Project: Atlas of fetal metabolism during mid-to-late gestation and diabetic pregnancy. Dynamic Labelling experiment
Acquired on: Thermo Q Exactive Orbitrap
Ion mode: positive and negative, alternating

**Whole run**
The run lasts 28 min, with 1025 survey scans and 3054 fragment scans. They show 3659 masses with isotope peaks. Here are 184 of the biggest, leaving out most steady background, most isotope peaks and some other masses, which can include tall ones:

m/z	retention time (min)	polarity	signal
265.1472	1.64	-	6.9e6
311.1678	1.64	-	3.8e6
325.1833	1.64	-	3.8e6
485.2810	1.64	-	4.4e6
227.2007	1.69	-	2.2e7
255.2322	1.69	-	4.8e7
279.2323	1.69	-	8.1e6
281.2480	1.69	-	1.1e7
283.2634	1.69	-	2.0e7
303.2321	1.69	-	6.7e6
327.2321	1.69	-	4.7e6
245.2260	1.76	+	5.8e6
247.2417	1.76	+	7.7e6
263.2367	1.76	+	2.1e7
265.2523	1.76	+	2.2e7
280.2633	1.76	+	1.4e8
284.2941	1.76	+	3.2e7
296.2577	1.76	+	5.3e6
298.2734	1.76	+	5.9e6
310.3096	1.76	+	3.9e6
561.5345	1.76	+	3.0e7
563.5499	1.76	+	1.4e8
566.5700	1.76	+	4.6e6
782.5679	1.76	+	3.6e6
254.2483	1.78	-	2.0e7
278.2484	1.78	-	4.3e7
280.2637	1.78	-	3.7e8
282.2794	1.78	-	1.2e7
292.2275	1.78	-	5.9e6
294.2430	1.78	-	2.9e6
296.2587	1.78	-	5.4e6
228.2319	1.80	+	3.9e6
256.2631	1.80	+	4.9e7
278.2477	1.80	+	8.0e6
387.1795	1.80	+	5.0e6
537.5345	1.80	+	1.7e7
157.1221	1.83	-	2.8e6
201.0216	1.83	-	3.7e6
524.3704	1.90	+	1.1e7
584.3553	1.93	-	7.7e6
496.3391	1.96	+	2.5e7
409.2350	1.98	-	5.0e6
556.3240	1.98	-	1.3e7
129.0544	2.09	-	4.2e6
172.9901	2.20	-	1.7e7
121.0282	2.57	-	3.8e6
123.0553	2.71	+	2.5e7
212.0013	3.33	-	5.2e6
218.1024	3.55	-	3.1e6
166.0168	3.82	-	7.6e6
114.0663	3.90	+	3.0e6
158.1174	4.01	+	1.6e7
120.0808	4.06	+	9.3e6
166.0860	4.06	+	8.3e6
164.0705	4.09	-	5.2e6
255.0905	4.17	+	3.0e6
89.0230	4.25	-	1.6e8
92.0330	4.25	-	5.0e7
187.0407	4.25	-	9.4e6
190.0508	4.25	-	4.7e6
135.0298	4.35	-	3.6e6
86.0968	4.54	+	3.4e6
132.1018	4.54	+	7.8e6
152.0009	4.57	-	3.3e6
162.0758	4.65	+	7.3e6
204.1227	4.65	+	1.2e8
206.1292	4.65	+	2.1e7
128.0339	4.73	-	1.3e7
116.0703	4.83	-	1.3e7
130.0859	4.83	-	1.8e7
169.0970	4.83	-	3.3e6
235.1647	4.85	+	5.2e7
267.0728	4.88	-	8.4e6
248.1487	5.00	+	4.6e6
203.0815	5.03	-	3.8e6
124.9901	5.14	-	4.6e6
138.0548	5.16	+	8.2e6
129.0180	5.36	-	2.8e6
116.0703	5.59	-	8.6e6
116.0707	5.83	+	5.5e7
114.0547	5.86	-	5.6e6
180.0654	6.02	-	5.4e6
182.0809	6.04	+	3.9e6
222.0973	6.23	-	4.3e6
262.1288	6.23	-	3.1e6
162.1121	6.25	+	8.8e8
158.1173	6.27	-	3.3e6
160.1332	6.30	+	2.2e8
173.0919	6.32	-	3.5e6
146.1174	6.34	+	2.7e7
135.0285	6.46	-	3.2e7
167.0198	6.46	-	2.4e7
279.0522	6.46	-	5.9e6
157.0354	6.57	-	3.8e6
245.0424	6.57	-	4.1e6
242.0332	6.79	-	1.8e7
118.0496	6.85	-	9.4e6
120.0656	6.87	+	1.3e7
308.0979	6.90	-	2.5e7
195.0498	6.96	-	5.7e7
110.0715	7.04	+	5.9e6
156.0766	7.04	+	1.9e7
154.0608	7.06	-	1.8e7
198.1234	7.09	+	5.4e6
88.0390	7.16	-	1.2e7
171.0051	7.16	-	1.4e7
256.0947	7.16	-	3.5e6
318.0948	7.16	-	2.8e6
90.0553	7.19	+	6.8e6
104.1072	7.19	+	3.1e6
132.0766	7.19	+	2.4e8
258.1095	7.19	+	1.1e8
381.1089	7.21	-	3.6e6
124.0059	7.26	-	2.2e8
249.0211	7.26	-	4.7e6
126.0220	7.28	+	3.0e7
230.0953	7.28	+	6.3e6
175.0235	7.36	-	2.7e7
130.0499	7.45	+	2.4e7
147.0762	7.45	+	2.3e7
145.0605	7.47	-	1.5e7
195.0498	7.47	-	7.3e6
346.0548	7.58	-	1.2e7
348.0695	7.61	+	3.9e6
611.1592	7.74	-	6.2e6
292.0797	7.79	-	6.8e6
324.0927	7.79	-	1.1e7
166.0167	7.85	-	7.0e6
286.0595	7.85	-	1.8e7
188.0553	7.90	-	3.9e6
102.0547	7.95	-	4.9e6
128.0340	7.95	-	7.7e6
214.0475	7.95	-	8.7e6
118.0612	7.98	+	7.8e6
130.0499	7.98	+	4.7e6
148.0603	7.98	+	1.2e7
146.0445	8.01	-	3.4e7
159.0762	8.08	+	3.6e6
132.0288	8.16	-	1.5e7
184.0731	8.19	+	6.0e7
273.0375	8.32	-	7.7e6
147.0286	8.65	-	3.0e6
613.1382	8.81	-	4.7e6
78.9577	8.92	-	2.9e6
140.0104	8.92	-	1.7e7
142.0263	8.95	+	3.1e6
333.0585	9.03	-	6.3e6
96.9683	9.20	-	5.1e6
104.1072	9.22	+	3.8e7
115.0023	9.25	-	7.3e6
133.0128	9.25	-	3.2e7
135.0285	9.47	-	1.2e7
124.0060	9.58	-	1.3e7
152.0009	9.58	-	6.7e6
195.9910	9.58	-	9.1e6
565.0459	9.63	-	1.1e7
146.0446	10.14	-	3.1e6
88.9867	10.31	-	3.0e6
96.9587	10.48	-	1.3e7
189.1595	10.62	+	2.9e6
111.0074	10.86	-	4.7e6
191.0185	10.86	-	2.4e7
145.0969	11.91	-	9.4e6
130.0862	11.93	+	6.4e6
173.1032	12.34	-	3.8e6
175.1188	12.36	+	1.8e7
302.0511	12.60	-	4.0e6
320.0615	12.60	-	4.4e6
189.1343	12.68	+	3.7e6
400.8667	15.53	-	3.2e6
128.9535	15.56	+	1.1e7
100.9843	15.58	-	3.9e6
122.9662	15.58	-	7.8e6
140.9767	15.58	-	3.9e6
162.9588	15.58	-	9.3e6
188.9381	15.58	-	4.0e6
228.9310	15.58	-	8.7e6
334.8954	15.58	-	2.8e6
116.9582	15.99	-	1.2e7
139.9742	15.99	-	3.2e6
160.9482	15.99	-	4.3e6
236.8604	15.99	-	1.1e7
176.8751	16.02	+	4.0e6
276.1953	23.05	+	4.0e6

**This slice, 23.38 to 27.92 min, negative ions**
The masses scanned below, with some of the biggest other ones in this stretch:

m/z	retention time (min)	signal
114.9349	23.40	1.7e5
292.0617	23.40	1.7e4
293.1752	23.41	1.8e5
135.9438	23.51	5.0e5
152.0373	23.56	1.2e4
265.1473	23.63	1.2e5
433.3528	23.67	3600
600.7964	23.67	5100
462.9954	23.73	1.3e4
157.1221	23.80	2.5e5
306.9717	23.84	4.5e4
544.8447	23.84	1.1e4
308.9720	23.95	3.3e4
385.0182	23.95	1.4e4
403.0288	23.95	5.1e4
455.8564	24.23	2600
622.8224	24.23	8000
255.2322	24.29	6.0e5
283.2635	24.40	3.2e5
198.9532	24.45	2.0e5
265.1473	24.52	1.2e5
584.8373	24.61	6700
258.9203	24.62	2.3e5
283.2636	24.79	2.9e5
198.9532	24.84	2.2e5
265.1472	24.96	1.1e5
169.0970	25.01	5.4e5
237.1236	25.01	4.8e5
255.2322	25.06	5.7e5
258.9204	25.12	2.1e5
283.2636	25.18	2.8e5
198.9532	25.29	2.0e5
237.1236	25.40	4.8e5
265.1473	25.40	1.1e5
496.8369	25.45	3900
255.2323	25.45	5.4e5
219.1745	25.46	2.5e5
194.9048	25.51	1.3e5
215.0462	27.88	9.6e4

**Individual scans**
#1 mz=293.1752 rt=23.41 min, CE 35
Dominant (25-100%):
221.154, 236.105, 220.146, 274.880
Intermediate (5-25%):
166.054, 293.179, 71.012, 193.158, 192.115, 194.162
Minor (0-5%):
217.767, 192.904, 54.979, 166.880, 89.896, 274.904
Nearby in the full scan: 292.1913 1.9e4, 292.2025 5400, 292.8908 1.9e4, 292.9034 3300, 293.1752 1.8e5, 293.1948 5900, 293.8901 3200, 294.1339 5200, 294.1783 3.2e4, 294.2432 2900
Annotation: Level 2: 6-Gingerol | C17H26O4 | [M-H]- | CCCCCC(O)CC(=O)CCc1ccc(O)c(OC)c1.
Peak assignments:
- 220.146: C14H20O2-•
- 221.154: C14H21O2- loss of C3H4O2
- 236.105: C13H16O4-•
- 293.179: precursor

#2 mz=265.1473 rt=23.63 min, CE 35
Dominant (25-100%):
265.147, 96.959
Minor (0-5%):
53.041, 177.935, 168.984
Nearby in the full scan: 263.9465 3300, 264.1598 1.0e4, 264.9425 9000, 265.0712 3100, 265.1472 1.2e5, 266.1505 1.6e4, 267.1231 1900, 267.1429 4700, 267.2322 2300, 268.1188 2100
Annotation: C12H25O4S-; most likely C12H26O4S as [M-H]-. No structure assigned.

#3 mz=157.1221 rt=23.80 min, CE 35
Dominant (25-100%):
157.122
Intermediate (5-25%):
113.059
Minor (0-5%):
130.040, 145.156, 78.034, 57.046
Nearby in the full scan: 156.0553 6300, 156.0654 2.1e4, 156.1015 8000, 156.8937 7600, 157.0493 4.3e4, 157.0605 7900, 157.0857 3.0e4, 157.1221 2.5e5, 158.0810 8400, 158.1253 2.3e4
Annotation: No annotation.

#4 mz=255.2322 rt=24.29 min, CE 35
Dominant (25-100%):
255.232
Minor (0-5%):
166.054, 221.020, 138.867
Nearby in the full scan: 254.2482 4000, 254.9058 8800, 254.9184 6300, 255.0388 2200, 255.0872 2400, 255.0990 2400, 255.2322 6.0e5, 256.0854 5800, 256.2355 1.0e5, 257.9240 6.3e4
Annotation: Composition C16H31O2-; not identified further.

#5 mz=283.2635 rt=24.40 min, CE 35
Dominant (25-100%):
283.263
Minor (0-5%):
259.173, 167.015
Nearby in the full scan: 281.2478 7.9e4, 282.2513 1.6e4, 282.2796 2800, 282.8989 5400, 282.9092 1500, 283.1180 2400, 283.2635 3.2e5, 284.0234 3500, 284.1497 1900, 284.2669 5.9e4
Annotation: Composition C18H35O2-; not identified further. A better scan would help confirm this.

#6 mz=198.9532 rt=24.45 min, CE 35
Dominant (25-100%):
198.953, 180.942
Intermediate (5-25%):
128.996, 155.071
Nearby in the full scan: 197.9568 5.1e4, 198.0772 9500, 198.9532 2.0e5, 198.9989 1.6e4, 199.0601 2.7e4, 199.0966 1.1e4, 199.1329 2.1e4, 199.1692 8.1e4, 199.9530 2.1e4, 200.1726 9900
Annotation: Likely inorganic or metal-containing ion. A better scan would help confirm this. Estimated probability 0.78.

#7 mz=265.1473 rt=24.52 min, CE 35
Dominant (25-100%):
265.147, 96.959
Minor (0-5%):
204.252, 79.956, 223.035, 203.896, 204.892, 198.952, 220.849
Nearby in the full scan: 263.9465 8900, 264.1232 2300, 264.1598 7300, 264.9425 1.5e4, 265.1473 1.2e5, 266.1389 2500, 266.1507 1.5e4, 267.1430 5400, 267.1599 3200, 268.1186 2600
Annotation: Tentative composition C12H25O4S-.

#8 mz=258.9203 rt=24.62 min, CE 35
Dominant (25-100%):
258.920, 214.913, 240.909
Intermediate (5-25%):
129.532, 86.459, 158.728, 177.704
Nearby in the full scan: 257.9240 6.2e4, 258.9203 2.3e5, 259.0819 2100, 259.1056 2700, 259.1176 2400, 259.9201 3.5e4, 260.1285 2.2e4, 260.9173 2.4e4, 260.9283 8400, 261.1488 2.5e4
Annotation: Likely inorganic or metal-containing ion. Estimated probability 0.80.

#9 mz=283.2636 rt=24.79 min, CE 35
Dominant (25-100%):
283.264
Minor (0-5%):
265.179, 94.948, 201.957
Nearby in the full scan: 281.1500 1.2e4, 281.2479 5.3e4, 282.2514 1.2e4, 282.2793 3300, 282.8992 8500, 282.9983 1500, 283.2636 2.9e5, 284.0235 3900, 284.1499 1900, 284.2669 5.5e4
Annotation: Composition C18H35O2-; not identified further.

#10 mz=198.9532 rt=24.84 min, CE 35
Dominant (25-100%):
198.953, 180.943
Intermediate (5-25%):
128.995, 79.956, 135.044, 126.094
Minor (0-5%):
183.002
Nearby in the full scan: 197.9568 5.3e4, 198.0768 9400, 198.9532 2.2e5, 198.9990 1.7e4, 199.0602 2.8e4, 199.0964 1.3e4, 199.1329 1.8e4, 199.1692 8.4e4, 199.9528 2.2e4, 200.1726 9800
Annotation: Likely inorganic or metal-containing ion. A better scan would help confirm this. Estimated probability 0.78.

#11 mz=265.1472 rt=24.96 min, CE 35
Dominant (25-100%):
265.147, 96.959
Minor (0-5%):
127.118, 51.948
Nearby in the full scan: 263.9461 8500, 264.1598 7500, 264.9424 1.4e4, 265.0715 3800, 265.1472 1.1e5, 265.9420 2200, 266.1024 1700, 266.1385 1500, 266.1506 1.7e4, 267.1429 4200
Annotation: Tentative composition C12H25O4S-.

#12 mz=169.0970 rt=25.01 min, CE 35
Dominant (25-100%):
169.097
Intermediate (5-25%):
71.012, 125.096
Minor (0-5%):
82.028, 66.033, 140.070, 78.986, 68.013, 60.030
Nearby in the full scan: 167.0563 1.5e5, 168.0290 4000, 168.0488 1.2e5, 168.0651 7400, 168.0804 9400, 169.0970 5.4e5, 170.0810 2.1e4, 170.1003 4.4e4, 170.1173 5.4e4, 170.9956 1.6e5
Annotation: Composition C8H13N2O2-; not identified further. A better scan would help confirm this.

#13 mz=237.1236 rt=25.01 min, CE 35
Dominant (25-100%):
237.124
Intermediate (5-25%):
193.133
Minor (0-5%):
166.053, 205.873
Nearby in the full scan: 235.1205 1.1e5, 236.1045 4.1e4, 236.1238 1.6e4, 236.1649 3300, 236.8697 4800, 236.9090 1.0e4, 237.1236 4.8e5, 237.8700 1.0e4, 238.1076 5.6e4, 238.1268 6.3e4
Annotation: Composition C12H17N2O3-; not identified further. A better scan would help confirm this.

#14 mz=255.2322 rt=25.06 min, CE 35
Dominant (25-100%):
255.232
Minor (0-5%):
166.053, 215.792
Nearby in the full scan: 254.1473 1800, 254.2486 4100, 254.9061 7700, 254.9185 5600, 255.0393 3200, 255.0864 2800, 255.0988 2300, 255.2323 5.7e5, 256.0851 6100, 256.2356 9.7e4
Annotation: Composition C16H31O2-; not identified further. A better scan would help confirm this.

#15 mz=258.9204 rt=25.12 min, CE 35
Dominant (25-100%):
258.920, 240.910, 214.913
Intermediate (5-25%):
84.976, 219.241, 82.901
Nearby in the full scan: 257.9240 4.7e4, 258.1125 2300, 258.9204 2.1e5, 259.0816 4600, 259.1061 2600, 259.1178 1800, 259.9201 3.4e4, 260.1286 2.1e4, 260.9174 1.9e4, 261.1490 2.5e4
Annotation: Likely inorganic or metal-containing ion. Estimated probability 0.65.

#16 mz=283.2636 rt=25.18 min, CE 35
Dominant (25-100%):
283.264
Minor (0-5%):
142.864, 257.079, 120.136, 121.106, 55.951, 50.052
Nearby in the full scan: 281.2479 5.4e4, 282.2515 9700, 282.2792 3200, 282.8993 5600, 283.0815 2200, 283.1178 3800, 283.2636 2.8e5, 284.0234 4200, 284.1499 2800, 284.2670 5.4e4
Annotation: Tentative composition C18H35O2-.

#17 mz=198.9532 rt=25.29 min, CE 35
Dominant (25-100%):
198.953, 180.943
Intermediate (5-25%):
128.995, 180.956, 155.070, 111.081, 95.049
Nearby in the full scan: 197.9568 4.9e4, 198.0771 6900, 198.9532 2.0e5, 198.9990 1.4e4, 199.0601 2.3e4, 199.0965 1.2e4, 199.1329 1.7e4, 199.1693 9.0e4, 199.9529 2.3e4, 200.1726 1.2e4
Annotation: Likely inorganic or metal-containing ion. A better scan would help confirm this. Estimated probability 0.78.

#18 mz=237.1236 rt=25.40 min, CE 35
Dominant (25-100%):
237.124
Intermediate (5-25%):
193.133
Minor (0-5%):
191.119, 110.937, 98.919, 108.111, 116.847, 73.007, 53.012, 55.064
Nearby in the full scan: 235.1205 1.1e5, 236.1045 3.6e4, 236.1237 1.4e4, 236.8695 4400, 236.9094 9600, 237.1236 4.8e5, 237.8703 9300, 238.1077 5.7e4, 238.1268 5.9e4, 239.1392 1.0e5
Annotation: Tentative composition C12H17N2O3-. A better scan would help confirm this.

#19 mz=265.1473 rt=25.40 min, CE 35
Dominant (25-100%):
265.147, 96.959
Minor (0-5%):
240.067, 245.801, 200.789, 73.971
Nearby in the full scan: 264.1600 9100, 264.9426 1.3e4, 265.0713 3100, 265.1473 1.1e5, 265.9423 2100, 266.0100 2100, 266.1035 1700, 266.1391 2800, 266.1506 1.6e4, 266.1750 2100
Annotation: C12H25O4S-; most likely C12H26O4S as [M-H]-. No structure assigned.

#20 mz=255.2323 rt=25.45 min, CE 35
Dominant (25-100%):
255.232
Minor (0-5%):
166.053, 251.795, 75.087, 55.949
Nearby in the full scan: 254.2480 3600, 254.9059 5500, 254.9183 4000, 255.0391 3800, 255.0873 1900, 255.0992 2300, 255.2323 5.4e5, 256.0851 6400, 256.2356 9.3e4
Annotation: Composition C16H31O2-; not identified further.

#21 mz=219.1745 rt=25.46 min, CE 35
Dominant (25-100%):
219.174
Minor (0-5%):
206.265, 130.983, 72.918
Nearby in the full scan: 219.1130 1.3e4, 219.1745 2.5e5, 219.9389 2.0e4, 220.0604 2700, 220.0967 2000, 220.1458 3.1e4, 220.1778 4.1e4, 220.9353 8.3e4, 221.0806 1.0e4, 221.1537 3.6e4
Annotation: Tentative composition C15H23O-.

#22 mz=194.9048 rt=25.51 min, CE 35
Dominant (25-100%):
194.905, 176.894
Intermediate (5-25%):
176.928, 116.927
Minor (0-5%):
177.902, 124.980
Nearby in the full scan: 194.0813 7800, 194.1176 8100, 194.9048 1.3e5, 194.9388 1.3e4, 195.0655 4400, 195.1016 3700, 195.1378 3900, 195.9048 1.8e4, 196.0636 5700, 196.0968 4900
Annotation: Likely inorganic or metal-containing ion. Estimated probability 0.80.

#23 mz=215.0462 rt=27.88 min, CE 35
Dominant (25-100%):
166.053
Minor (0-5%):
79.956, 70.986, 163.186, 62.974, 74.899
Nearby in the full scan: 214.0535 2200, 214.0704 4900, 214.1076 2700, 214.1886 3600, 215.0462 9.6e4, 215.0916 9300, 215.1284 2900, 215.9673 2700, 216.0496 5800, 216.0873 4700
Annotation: Ranked ion formulas (unconfirmed): C11H7N2O3- 0.63. Top candidate: [M-H]- of C11H8N2O3.

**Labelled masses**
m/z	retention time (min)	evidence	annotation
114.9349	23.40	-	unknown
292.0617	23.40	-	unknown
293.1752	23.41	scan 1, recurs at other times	putatively 6-Gingerol, C17H26O4 [M-H]- (perhaps background, or a peak's tail)
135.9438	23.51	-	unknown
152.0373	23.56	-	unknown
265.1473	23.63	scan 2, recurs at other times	probably C12H26O4S [M-H]- (perhaps background, or a peak's tail)
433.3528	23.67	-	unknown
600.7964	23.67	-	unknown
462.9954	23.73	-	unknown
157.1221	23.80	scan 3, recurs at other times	unknown (perhaps background, or a peak's tail)
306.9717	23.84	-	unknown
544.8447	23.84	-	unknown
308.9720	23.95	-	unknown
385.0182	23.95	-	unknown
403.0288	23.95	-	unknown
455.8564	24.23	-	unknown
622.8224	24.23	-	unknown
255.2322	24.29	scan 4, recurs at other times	probably C16H31O2- (perhaps background, or a peak's tail)
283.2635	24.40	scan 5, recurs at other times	probably C18H35O2- (perhaps background, or a peak's tail)
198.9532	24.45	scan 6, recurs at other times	probably an inorganic or metal-containing ion (perhaps background, or a peak's tail)
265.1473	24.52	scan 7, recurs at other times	tentatively C12H25O4S- (perhaps background, or a peak's tail)
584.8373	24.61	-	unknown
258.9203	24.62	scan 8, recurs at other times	probably an inorganic or metal-containing ion (perhaps background, or a peak's tail)
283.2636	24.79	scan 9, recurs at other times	probably C18H35O2- (perhaps background, or a peak's tail)
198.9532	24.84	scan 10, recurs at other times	probably an inorganic or metal-containing ion (perhaps background, or a peak's tail)
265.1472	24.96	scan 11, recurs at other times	tentatively C12H25O4S- (perhaps background, or a peak's tail)
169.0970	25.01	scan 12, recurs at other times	probably C8H13N2O2- (perhaps background, or a peak's tail)
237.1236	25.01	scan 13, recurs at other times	probably C12H17N2O3- (perhaps background, or a peak's tail)
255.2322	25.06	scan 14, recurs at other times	probably C16H31O2- (perhaps background, or a peak's tail)
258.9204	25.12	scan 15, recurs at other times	probably an inorganic or metal-containing ion (perhaps background, or a peak's tail)
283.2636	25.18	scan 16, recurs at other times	tentatively C18H35O2- (perhaps background, or a peak's tail)
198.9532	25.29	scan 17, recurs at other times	probably an inorganic or metal-containing ion (perhaps background, or a peak's tail)
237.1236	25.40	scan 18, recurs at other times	tentatively C12H17N2O3- (perhaps background, or a peak's tail)
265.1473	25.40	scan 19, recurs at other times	probably C12H26O4S [M-H]- (perhaps background, or a peak's tail)
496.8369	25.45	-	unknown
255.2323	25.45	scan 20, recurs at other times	probably C16H31O2- (perhaps background, or a peak's tail)
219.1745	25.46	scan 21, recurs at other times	tentatively C15H23O- (perhaps background, or a peak's tail)
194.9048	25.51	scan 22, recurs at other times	probably an inorganic or metal-containing ion (perhaps background, or a peak's tail)
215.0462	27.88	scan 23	unknown